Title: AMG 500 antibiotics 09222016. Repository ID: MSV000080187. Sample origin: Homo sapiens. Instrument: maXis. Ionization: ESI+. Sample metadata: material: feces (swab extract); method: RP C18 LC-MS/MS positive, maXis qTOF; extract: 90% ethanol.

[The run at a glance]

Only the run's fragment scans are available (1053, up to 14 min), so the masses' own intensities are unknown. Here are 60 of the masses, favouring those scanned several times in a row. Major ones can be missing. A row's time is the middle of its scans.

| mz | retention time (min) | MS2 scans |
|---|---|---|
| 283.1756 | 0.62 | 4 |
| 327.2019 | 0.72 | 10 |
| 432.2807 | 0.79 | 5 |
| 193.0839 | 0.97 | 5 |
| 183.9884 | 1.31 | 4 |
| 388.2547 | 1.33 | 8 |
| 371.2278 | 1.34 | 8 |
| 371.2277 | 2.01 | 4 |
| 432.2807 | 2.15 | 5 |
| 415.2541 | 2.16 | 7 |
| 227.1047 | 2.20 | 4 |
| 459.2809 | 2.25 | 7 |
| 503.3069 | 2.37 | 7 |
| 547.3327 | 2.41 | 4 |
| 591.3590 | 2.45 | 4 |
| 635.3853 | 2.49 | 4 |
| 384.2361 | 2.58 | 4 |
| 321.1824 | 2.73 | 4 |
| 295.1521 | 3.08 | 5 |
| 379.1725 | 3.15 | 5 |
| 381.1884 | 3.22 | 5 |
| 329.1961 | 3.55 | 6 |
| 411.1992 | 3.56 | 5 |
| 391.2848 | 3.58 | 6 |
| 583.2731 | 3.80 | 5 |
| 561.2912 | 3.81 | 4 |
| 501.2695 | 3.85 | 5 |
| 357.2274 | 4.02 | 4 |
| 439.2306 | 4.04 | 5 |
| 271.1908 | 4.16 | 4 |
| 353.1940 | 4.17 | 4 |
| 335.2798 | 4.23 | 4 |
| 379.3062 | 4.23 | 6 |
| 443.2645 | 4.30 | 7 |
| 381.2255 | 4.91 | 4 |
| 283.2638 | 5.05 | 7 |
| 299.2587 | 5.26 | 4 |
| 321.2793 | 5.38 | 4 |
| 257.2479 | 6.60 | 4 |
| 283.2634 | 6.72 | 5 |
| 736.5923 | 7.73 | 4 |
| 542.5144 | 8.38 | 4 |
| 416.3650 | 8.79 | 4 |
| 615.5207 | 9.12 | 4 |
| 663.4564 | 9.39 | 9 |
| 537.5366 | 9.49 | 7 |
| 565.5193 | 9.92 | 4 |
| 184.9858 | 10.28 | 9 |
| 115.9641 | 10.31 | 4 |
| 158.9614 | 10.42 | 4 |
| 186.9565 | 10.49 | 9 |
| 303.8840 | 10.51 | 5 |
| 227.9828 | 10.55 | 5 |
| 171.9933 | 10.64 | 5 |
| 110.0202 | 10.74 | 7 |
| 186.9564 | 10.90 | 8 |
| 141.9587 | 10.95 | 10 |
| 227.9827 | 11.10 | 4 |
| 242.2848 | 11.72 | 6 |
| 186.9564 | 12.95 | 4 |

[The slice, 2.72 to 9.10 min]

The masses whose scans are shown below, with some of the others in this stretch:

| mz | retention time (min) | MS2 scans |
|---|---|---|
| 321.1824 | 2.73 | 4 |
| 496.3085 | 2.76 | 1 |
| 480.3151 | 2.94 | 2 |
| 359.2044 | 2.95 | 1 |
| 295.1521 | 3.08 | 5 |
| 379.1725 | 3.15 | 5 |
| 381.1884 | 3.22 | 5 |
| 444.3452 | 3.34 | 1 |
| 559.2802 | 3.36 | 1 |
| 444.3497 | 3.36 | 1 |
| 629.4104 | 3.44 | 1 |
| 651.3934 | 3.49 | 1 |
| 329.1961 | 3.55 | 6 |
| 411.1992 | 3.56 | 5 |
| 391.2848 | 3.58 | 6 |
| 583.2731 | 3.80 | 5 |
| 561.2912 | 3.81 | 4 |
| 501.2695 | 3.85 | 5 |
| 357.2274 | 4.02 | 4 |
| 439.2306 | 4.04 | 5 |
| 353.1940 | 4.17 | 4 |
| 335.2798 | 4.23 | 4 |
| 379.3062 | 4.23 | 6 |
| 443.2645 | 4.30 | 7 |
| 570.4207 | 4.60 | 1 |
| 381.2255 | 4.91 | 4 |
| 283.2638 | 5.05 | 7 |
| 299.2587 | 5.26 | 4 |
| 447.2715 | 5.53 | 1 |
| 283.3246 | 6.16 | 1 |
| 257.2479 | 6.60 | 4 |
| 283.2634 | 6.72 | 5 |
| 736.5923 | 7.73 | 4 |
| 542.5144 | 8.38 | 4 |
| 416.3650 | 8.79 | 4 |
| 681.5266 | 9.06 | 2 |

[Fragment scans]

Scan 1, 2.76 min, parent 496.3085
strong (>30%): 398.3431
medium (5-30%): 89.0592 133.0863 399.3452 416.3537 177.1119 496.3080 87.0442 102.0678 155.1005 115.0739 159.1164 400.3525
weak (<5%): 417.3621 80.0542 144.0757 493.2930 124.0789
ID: Likely formula C27H45NO5S ([M+H]+, ion C27H46NO5S+). Class: Steroids and steroid derivatives.
Peak assignments:
- 87.0442 = C4H7O2+
- 159.1164 = C12H15+
- 398.3431 = C27H44NO+ (loss of H2O4S)
- 416.3537 = C27H46NO2+ (loss of SO3)
- 496.3080 = C27H46NO5S+ (precursor)
Structure candidates for C27H45NO5S [M+H]+, most likely first:
- CC(C)CCCC(C)C1CCC2C3CC(=NO)C4=CC(OS(=O)(=O)O)CCC4(C)C3CCC12C (0.15)
- not listed (0.85)

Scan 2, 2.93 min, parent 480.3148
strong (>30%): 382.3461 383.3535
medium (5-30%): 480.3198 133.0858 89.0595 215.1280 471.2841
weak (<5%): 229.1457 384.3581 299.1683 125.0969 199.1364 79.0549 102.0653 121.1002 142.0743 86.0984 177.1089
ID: Ranked ion formulas (unconfirmed): C27H46NO4S+, score 0.47. Low-mass fragments fit 89.0595 C4H9O2+.

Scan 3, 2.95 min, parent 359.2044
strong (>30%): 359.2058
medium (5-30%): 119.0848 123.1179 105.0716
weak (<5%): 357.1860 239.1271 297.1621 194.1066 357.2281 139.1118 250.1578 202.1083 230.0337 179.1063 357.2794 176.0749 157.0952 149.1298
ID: Low-mass fragments fit 119.0848 C9H11+.

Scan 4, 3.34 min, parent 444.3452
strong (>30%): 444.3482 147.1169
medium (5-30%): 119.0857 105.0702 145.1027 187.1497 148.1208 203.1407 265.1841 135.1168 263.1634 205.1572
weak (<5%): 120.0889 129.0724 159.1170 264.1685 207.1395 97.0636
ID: Low-mass fragments fit 159.1170 C12H15+, 147.1169 C11H15+, 135.1168 C10H15+, 119.0857 C9H11+, 105.0702 C8H9+.

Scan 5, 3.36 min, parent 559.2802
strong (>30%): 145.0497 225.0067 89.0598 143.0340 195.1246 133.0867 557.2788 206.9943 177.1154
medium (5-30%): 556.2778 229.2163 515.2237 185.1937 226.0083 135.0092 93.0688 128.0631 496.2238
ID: Low-mass fragments fit 133.0867 C6H13O3+, 89.0598 C4H9O2+.

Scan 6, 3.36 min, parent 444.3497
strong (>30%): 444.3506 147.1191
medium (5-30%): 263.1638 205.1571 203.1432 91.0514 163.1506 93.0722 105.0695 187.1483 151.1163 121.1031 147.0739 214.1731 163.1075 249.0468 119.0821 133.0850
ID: Low-mass fragments fit 163.1075 C6H15N2O3+, 105.0695 C8H9+.

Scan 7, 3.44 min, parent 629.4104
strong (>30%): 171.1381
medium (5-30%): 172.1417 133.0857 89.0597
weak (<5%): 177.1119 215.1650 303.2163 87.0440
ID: Tentatively CCCCCCCC(=O)OCCOCCOCCOCCOCCOCCOCCOCCOCCOCCOCCO (C30H60O13, [M+H]+). Class: Fatty Acyls.
Peak assignments:
- 89.0597 = C4H9O2+
- 133.0857 = C6H13O3+
- 171.1381 = C10H19O2+
- 177.1119 = C8H17O4+
Structure candidates for C30H60O13 [M+H]+, most likely first:
- CCCCCCCC(=O)OCCOCCOCCOCCOCCOCCOCCOCCOCCOCCOCCO (0.68)
- CCCCC(CC)C(=O)OCCOCCOCCOCCOCCOCCOCCOCCOCCOCCOCCO (0.07)
- not listed (0.25)

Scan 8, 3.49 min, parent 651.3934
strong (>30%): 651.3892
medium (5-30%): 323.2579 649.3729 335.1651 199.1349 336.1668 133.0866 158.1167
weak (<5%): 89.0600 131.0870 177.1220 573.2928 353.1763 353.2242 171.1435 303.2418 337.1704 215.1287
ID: Elutes with scan 7, and the two masses fit one molecule, C30H60O13, as [M+H]+ there and [M+Na]+ here. That would make the ion C30H60NaO13+.

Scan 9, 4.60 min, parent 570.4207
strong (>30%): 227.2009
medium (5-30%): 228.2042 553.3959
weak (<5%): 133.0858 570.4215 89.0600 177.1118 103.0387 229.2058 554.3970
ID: [M+NH4]+ of C28H56O10; probably CCCCCCCCCCCC(=O)OCCOCCOCCOCCOCCOCCOCCOCCO or a near isomer. Class: Fatty Acyls.
Peak assignments:
- 133.0858 = C6H13O3+
- 227.2009 = C14H27O2+
- 553.3959 = C28H57O10+ (loss of NH3)
- 570.4215 = C28H60NO10+ (precursor)

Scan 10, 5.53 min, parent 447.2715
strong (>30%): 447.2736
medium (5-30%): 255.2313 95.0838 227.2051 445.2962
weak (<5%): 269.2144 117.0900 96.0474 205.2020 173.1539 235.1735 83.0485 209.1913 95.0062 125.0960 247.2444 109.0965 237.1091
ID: Unassigned.

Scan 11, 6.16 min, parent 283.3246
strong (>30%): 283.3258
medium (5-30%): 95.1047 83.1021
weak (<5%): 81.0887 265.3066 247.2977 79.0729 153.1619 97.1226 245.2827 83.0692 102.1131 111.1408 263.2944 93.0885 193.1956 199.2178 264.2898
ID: No annotation.

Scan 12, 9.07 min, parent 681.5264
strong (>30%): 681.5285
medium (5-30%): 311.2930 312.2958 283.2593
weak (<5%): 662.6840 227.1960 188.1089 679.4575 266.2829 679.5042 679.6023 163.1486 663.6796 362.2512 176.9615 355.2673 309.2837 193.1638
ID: Ion formula probably C38H74NaO8+. This ion alone may not settle the call.

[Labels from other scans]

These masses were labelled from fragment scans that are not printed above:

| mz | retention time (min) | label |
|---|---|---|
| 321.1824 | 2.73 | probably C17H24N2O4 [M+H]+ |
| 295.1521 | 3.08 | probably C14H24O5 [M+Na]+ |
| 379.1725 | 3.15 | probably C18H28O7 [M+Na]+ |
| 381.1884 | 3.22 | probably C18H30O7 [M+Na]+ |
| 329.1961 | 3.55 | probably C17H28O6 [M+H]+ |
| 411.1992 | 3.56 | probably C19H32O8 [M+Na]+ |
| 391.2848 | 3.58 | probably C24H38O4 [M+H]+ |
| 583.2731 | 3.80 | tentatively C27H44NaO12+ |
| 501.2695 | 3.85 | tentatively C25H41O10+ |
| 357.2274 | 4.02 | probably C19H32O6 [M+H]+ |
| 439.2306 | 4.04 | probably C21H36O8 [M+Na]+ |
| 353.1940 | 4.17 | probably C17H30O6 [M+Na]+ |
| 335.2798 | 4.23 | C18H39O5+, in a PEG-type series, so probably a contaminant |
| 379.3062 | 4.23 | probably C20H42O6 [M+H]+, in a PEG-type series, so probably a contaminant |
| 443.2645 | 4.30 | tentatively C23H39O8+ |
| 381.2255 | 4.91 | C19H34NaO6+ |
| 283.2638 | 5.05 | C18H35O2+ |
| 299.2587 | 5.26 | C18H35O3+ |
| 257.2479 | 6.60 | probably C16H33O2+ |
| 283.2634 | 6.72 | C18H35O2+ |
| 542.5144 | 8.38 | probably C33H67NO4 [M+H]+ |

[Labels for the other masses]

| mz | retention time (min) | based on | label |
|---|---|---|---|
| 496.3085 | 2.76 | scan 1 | probably C27H45NO5S [M+H]+ |
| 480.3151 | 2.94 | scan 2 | unknown |
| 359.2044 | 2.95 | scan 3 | unknown |
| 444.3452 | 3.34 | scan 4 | unknown |
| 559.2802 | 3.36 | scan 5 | unknown |
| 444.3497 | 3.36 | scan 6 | unknown |
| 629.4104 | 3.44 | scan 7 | tentatively CCCCCCCC(=O)OCCOCCOCCOCCOCCOCCOCCOCCOCCOCCOCCO, C30H60O13 [M+H]+, usually a lab contaminant |
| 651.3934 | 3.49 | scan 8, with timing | probably [M+Na]+ of the molecule that gives 629.4104 (C30H60O13), usually a lab contaminant |
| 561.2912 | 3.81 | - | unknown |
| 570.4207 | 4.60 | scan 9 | likely CCCCCCCCCCCC(=O)OCCOCCOCCOCCOCCOCCOCCOCCO or an isomer, C28H56O10 [M+NH4]+, usually a lab contaminant |
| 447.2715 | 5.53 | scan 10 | unknown |
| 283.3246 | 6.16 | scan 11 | unknown |
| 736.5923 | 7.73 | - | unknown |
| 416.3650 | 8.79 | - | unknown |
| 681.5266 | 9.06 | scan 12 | tentatively C38H74NaO8+ |

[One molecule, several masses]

- At 3.44 min, 2 masses probably come from one molecule, tentatively CCCCCCCC(=O)OCCOCCOCCOCCOCCOCCOCCOCCOCCOCCOCCO (C30H60O13), usually a lab contaminant: 629.4104 [M+H]+ and 651.3934 [M+Na]+.